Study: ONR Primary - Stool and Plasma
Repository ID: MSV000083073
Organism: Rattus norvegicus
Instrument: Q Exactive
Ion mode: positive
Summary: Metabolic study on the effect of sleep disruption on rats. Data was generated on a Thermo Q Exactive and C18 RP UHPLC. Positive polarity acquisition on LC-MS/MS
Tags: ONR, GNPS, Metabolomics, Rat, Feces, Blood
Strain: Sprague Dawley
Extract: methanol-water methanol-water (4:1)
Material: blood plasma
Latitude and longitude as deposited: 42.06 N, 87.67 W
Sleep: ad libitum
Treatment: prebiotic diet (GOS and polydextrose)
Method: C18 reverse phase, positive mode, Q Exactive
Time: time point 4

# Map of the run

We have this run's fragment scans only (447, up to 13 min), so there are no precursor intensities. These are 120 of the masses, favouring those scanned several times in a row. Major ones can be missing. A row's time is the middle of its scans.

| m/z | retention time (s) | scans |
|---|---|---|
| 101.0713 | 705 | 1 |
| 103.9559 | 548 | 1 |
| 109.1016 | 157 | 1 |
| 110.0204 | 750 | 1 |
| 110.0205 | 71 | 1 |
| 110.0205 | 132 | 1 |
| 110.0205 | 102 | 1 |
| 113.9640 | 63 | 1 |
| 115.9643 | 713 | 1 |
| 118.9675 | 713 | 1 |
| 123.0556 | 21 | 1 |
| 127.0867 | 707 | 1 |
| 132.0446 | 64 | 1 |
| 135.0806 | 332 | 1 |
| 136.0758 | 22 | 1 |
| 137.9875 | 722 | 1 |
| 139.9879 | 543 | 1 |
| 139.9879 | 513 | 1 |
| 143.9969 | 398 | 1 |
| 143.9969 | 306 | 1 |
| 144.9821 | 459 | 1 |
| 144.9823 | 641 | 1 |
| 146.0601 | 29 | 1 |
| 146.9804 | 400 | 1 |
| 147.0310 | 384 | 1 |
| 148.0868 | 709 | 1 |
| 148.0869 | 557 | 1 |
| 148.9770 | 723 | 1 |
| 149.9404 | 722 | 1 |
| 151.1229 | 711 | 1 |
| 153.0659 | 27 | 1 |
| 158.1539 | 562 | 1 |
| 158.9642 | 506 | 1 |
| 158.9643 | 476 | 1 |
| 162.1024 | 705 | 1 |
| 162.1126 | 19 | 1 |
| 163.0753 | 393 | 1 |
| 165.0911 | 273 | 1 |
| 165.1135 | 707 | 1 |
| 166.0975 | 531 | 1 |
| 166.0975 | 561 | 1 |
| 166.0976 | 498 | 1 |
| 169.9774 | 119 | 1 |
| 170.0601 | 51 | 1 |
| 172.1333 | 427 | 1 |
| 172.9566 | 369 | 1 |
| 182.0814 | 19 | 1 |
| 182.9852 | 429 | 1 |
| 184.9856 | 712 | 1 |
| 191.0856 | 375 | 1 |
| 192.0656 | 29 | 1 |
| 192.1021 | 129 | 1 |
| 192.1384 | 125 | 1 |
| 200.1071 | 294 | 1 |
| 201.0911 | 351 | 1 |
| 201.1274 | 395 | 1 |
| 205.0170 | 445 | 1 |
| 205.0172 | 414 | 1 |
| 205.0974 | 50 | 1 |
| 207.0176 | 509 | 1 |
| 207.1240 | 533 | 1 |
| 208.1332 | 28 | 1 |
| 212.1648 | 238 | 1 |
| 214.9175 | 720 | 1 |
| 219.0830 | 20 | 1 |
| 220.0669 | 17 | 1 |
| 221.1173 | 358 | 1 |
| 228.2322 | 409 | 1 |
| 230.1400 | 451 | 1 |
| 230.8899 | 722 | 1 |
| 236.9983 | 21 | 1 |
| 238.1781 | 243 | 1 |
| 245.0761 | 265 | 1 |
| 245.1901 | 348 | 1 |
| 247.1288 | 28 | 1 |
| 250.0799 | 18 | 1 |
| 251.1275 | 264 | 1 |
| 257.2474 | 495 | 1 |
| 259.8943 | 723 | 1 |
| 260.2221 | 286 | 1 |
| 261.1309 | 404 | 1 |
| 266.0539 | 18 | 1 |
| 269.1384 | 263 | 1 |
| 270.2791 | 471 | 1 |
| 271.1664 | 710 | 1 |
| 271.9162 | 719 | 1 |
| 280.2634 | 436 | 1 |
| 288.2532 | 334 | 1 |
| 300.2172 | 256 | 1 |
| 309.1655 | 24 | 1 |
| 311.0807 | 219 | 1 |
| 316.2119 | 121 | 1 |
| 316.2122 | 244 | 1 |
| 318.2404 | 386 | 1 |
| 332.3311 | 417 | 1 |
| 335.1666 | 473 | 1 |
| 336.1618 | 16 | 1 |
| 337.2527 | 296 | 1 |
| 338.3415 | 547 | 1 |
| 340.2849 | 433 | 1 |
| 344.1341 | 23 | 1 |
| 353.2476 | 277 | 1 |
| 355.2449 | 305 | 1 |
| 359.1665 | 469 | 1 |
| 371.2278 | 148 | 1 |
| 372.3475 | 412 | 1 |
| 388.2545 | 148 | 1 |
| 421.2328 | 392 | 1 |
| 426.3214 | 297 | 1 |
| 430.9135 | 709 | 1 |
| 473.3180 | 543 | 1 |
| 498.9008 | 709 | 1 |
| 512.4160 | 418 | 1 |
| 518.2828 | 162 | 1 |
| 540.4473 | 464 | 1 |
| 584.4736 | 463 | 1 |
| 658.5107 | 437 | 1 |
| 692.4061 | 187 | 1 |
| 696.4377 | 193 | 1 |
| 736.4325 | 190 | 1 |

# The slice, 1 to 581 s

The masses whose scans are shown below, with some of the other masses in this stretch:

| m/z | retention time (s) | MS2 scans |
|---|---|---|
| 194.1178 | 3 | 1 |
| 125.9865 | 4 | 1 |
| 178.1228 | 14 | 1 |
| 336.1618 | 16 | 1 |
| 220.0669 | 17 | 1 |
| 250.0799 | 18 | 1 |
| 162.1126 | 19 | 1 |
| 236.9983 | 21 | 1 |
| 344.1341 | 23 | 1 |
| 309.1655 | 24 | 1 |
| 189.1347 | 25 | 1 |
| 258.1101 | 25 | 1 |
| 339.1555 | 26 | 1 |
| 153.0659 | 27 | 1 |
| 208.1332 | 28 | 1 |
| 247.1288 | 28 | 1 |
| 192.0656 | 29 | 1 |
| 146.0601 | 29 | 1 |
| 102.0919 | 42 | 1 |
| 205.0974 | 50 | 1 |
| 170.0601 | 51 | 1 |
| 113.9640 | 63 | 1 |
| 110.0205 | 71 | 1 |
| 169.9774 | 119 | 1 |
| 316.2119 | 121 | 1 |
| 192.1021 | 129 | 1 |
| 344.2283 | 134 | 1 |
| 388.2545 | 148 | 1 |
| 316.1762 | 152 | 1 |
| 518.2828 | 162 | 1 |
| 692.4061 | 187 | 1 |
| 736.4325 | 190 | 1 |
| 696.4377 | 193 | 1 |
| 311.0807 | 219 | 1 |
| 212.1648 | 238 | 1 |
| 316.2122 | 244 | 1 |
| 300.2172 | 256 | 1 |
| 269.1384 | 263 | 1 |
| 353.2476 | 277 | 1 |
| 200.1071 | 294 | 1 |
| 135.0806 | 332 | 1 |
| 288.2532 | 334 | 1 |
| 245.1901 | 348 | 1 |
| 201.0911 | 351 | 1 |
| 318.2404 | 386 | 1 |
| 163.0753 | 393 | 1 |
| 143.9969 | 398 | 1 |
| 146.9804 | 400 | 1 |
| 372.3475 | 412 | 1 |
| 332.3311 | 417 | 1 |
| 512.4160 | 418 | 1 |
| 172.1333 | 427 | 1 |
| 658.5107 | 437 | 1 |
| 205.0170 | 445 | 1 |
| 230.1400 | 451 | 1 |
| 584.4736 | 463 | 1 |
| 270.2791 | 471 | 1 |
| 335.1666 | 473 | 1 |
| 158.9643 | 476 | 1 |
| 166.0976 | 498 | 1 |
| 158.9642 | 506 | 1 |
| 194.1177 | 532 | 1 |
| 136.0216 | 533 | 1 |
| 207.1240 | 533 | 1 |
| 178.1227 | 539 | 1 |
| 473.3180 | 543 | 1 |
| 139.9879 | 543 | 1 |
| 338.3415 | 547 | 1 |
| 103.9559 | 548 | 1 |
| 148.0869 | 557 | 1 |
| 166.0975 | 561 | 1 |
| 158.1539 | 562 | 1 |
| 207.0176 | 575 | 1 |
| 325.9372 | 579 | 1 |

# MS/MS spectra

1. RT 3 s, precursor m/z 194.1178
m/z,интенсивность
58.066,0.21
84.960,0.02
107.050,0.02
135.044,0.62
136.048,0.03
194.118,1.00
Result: [M]+ of C11H16NO2; best candidate, uncertain: (4-carboxyphenyl)methyl-trimethylazanium, C[N+](C)(C)Cc1ccc(C(=O)O)cc1.
Ranked candidates for C11H16NO2 [M]+:
- (4-carboxyphenyl)methyl-trimethylazanium, C[N+](C)(C)Cc1ccc(C(=O)O)cc1 (0.58)
- (3-carboxyphenyl)methyl-trimethylazanium, C[N+](C)(C)Cc1cccc(C(=O)O)c1 (0.06)
- not listed (0.36)
Annotated peaks:
- 58.066 C3H8N+
- 135.044 C8H7O2+
- 194.118 precursor

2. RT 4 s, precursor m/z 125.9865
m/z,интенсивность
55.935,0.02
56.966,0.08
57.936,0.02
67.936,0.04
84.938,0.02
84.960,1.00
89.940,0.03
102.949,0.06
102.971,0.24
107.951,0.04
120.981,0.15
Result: Likely inorganic or metal-containing ion.

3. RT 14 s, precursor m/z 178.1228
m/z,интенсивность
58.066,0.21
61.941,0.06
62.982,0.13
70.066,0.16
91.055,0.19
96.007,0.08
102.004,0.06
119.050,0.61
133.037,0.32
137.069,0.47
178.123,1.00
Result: Ion formula probably C11H16NO+.
Ranked candidates for C11H17NO2 [M+H-H2O]+:
- 4-[2-(propylamino)ethyl]benzene-1,2-diol, CCCNCCc1ccc(O)c(O)c1 (0.07)
- 4-[2-(propan-2-ylamino)ethyl]benzene-1,2-diol, CC(C)NCCc1ccc(O)c(O)c1 (0.03)
- not listed (0.90)
Annotated peaks:
- 58.066 C3H8N+
- 70.066 C4H8N+
- 91.055 C7H7+
- 119.050 C8H7O+
- 178.123 precursor

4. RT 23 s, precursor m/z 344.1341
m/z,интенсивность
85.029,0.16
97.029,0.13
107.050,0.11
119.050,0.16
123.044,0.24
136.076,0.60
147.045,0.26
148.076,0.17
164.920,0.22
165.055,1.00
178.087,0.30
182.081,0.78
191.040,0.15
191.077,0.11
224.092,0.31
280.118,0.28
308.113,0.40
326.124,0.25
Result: Ion formula C15H22NO8+; adduct and structure open.
Annotated peaks:
- 85.029 C4H5O2+
- 97.029 C5H5O2+
- 107.050 C7H7O+
- 119.050 C8H7O+
- 123.044 C7H7O2+
- 136.076 C8H10NO+
- 147.045 C9H7O2+
- 148.076 C9H10NO+
- 165.055 C9H9O3+
- 178.087 C10H12NO2+
- 182.081 C9H12NO3+
- 224.092 C11H14NO4+
- 280.118 C14H18NO5+
- 308.113 C15H18NO6+
- 326.124 C15H20NO7+

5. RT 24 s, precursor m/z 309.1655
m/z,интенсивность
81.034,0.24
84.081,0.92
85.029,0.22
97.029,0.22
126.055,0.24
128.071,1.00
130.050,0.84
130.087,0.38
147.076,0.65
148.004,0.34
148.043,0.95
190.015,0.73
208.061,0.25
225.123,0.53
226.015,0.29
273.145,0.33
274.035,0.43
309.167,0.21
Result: C12H25N2O7+; most likely C12H24N2O7 as [M+H]+. No structure assigned. Class: Carboxylic acids and derivatives.
Ranked candidates for C12H24N2O7 [M+H]+:
- fructosyl-lysine, NC(CCCCNCC(=O)C(O)C(O)C(O)CO)C(=O)O (0.31)
- NCCCCC(NCC1(O)OC(CO)C(O)C1O)C(=O)O (0.05)
- NCCCCC(NCC(=O)C(O)C(O)C(O)CO)C(=O)O (0.05)
- not listed (0.59)
Annotated peaks:
- 81.034 C5H5O+
- 84.081 C5H10N+
- 85.029 C4H5O2+
- 97.029 C5H5O2+
- 126.055 C6H8NO2+
- 128.071 C6H10NO2+
- 130.050 C5H8NO3+
- 130.087 C6H12NO2+
- 147.076 C5H11N2O3+
- 225.123 C11H17N2O3+
- 273.145 C12H21N2O5+
- 309.167 precursor

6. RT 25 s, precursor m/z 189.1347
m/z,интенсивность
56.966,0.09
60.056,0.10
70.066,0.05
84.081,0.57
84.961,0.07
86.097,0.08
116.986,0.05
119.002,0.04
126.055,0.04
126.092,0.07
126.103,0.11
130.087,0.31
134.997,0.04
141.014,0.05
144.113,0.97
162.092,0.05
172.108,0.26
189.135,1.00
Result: Neutral formula C7H16N4O2 ([M+H]+); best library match Homoarginine, SMILES NC(N)=NCCCCC(N)C(=O)O.
Annotated peaks:
- 84.081 C5H10N+
- 86.097 C5H12N+
- 126.103 C6H12N3+
- 130.087 C6H12NO2+ (*CCCCC(N)C(=O)O)
- 144.113 C6H14N3O+
- 172.108 C7H14N3O2+
- 189.135 precursor

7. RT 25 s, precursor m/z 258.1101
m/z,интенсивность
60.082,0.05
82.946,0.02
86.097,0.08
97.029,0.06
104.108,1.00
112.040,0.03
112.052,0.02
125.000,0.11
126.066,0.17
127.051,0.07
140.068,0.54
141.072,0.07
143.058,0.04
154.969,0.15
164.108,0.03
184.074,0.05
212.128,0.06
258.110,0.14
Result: Ion formula C8H21NO6P+; adduct and structure open. Class: Glycerophospholipids.
Annotated peaks:
- 60.082 C3H10N+
- 86.097 C5H12N+
- 97.029 C5H5O2+
- 104.108 C5H14NO+
- 125.000 C2H6O4P+
- 184.074 C5H15NO4P+
- 258.110 precursor

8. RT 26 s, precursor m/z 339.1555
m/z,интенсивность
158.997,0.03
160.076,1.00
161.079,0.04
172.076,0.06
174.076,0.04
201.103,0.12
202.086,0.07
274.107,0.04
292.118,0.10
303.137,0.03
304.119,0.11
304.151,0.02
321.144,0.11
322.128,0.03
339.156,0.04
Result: C16H23N2O6+; most likely C16H22N2O6 as [M+H]+. No structure assigned.
Ranked candidates for C16H22N2O6 [M+H]+:
- Oc1ccc2[nH]cc(CCNCC3(O)OCC(O)C(O)C3O)c2c1 (0.11)
- OCC1OC(O)C(NCCc2c[nH]c3ccc(O)cc23)C(O)C1O (in silico) (0.04)
- OCC1OC(NCCc2c[nH]c3ccc(O)cc23)C(O)C(O)C1O (in silico) (0.04)
- not listed (0.81)
Annotated peaks:
- 160.076 C10H10NO+
- 172.076 C11H10NO+
- 174.076 C7H12NO4+
- 201.103 C12H13N2O+
- 202.086 C12H12NO2+
- 274.107 C15H16NO4+
- 304.119 C16H18NO5+
- 321.144 C16H21N2O5+
- 339.156 precursor

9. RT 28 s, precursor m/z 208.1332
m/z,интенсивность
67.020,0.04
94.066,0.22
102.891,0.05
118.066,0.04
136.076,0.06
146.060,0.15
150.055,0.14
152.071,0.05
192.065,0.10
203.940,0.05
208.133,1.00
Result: Ion formula C12H18NO2+; adduct and structure open.
Annotated peaks:
- 94.066 C6H8N+
- 118.066 C8H8N+
- 136.076 C8H10NO+
- 146.060 C9H8NO+
- 150.055 C8H8NO2+
- 152.071 C8H10NO2+
- 208.133 precursor

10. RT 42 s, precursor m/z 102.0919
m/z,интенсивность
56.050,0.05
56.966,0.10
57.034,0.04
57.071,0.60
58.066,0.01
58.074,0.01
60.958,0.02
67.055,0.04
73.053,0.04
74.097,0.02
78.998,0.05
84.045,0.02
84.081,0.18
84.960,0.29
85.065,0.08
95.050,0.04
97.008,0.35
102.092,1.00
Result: Ion formula C5H12NO+; adduct and structure open.
Annotated peaks:
- 56.050 C3H6N+
- 57.034 C3H5O+
- 57.071 C4H9+
- 67.055 C5H7+
- 84.081 C5H10N+
- 85.065 C5H9O+
- 102.092 precursor

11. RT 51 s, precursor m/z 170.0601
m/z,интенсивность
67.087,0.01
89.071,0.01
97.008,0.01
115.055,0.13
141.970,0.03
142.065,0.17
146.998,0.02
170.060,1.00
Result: Ion formula C11H8NO+; adduct and structure open.
Annotated peaks:
- 115.055 C9H7+
- 142.065 C10H8N+
- 170.060 precursor

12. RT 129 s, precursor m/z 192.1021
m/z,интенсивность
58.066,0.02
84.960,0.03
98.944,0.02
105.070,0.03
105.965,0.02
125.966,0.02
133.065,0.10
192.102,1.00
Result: Ion formula C11H14NO2+; adduct and structure open.
Annotated peaks:
- 58.066 C3H8N+
- 105.070 C8H9+
- 133.065 C9H9O+
- 192.102 precursor

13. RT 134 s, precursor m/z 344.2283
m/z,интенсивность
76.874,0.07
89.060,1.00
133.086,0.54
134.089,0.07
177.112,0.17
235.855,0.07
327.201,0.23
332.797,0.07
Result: Best structure, with high confidence: heptaethylene glycol, OCCOCCOCCOCCOCCOCCOCCO (C14H30O8, [M+NH4]+).
Ranked candidates for C14H30O8 [M+NH4]+:
- heptaethylene glycol, OCCOCCOCCOCCOCCOCCOCCO (0.95)
- not listed (0.05)
Annotated peaks:
- 89.060 C4H9O2+ (*CCOCCO)
- 133.086 C6H13O3+ (*CCOCCOCCO)
- 177.112 C8H17O4+ (*CCOCCOCCOCCO)

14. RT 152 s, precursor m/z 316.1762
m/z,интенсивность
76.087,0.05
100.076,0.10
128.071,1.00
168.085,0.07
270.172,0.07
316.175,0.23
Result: Ion formula C15H26NO6+; adduct and structure open.
Annotated peaks:
- 100.076 C5H10NO+
- 128.071 C6H10NO2+
- 316.175 precursor

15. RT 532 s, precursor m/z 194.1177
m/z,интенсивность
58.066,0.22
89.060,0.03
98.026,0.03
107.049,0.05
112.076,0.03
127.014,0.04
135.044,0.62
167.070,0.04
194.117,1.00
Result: [M]+ of C11H16NO2; best candidate, uncertain: (4-carboxyphenyl)methyl-trimethylazanium, C[N+](C)(C)Cc1ccc(C(=O)O)cc1.
Ranked candidates for C11H16NO2 [M]+:
- (4-carboxyphenyl)methyl-trimethylazanium, C[N+](C)(C)Cc1ccc(C(=O)O)cc1 (0.57)
- (3-carboxyphenyl)methyl-trimethylazanium, C[N+](C)(C)Cc1cccc(C(=O)O)c1 (0.06)
- not listed (0.37)
Annotated peaks:
- 58.066 C3H8N+
- 107.049 C7H7O+
- 112.076 C6H10NO+
- 135.044 C8H7O2+
- 194.117 precursor

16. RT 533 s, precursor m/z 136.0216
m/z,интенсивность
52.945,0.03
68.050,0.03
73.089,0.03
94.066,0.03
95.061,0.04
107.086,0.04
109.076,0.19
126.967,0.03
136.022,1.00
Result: No confident formula. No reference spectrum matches.

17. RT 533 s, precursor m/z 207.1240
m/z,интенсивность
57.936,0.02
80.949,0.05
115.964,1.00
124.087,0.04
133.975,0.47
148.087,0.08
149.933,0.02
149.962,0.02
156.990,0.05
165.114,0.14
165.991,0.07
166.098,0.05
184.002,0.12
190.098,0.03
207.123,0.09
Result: Ion formula C10H15N4O+; adduct and structure open. Another ion of the same compound would help confirm this. Much of the strong signal is not assigned to this ion.

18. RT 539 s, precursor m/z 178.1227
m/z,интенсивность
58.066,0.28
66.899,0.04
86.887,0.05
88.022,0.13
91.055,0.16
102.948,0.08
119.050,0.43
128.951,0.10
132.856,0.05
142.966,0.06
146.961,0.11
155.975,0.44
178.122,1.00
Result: Ion formula C11H16NO+; adduct and structure open.

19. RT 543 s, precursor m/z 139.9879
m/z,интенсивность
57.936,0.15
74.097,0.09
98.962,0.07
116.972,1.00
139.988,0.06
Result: Likely inorganic or metal-containing ion. This scan alone may not settle the call.

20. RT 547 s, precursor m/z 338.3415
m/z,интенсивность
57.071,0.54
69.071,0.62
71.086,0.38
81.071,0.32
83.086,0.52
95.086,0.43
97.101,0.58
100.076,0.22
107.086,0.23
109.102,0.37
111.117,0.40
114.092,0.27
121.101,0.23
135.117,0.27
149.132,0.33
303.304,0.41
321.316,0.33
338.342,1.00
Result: C22H44NO+; most likely C22H43NO as [M+H]+. No structure assigned. Class: Fatty Acyls.
Annotated peaks:
- 57.071 C4H9+
- 69.071 C5H9+
- 71.086 C5H11+
- 81.071 C6H9+
- 83.086 C6H11+
- 95.086 C7H11+
- 97.101 C7H13+
- 100.076 C5H10NO+
- 107.086 C8H11+
- 109.102 C8H13+
- 111.117 C8H15+
- 114.092 C6H12NO+
- 121.101 C9H13+
- 135.117 C10H15+
- 149.132 C11H17+
- 303.304 C22H39+
- 321.316 C22H41O+
- 338.342 precursor

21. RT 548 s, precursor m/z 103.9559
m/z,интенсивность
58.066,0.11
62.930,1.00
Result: Likely inorganic or metal-containing ion. This scan alone may not settle the call.

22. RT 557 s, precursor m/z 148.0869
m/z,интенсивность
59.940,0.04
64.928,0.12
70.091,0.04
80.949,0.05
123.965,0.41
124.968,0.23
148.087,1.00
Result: Ion formula probably C8H10N3+.

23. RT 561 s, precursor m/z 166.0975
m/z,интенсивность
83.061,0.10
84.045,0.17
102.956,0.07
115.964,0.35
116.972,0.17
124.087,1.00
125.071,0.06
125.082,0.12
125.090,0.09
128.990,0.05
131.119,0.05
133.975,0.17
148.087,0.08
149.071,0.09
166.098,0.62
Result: C8H12N3O+; most likely C8H11N3O as [M+H]+. No structure assigned. This scan alone may not settle the call.
Annotated peaks:
- 83.061 C4H7N2+
- 84.045 C4H6NO+
- 124.087 C6H10N3+
- 125.071 C6H9N2O+
- 148.087 C8H10N3+
- 149.071 C8H9N2O+
- 166.098 precursor

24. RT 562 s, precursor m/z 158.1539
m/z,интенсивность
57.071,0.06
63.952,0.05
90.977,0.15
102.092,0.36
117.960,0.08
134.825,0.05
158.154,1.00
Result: C9H20NO+; most likely C9H19NO as [M+H]+. No structure assigned. This scan alone may not settle the call.
Annotated peaks:
- 57.071 C4H9+
- 102.092 C5H12NO+
- 158.154 precursor

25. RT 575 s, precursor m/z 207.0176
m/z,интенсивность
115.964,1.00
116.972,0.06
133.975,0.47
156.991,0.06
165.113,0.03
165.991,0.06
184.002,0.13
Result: Likely inorganic or metal-containing ion. This scan alone may not settle the call.

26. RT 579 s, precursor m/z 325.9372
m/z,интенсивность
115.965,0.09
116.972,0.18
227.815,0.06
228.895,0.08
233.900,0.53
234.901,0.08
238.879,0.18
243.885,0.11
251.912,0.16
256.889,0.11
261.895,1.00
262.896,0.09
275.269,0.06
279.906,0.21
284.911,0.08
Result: Likely inorganic or metal-containing ion.

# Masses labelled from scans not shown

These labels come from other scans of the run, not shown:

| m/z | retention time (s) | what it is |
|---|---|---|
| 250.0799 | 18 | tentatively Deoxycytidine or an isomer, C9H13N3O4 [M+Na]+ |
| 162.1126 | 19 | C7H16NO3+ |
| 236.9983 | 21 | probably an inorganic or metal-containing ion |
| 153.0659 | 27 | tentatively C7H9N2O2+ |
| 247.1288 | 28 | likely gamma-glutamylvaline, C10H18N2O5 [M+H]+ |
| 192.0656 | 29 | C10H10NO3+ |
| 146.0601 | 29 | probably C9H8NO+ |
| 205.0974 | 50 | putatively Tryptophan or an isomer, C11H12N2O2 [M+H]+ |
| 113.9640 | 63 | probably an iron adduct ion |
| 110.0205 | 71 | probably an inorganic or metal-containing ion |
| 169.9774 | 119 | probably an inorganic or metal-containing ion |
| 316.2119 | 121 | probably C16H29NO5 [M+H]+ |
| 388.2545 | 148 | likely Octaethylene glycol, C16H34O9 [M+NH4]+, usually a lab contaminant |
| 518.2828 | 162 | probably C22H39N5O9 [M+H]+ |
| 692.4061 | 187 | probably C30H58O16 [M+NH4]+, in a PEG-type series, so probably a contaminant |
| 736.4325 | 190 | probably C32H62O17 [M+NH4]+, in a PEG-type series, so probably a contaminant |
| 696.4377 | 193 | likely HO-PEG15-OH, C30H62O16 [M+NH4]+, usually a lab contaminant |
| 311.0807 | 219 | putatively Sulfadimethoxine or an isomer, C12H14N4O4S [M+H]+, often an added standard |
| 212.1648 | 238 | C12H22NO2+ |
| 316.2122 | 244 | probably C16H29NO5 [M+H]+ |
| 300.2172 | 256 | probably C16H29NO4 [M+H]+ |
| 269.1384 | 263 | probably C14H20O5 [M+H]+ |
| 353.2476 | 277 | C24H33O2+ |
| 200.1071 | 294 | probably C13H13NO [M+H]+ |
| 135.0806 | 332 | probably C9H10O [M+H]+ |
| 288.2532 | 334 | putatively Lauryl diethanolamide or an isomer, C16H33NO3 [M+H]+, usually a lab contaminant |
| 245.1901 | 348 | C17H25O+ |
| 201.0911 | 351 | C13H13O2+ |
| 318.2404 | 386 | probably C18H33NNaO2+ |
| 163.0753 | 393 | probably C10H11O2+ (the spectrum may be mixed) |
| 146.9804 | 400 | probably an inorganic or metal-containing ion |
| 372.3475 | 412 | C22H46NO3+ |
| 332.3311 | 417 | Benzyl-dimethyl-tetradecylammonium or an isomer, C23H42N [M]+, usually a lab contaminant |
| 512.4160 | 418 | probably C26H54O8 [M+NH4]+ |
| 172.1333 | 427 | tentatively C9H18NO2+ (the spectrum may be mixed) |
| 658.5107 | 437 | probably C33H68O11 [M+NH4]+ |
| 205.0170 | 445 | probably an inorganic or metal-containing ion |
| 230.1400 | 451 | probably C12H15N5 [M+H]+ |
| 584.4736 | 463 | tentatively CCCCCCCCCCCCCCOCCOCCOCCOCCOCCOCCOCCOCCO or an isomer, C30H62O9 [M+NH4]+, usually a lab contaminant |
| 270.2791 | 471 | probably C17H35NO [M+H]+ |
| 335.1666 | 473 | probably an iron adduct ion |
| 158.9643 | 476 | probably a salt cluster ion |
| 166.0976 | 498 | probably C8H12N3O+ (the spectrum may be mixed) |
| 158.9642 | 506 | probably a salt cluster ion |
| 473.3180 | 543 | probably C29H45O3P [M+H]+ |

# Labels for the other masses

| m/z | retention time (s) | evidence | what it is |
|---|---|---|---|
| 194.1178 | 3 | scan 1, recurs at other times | tentatively (4-carboxyphenyl)methyl-trimethylazanium, C11H16NO2 [M]+, usually a lab contaminant (perhaps background, or a peak's tail) |
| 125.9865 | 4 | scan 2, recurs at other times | probably an inorganic or metal-containing ion (perhaps background, or a peak's tail) |
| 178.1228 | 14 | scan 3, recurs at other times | tentatively C11H16NO+ (perhaps background, or a peak's tail) |
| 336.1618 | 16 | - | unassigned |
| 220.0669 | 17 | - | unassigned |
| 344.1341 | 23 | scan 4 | C15H22NO8+ |
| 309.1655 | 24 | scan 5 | probably C12H24N2O7 [M+H]+ |
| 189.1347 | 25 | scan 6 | putatively Homoarginine, C7H16N4O2 [M+H]+ |
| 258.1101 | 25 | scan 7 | C8H21NO6P+ |
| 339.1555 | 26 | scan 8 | probably C16H22N2O6 [M+H]+ |
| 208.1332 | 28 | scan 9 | C12H18NO2+ |
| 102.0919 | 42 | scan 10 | C5H12NO+ |
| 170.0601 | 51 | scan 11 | C11H8NO+ |
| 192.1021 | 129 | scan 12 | C11H14NO2+ |
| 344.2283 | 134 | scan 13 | heptaethylene glycol, C14H30O8 [M+NH4]+, usually a lab contaminant |
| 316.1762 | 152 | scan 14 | C15H26NO6+ |
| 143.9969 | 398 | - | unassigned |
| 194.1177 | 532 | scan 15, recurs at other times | tentatively (4-carboxyphenyl)methyl-trimethylazanium, C11H16NO2 [M]+, usually a lab contaminant (perhaps background, or a peak's tail) |
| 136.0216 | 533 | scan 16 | unassigned |
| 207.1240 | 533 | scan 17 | probably C10H15N4O+ (the spectrum may be mixed) |
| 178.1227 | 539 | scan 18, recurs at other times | probably C11H16NO+ (perhaps background, or a peak's tail) |
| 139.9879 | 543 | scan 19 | probably an inorganic or metal-containing ion |
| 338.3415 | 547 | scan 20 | probably C22H43NO [M+H]+ |
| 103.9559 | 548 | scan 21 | probably an inorganic or metal-containing ion |
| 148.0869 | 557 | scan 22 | tentatively C8H10N3+ |
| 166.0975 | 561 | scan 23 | probably C8H11N3O [M+H]+ |
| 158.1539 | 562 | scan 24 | probably C9H19NO [M+H]+ |
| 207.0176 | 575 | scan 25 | probably an inorganic or metal-containing ion |
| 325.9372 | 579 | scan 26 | probably an inorganic or metal-containing ion |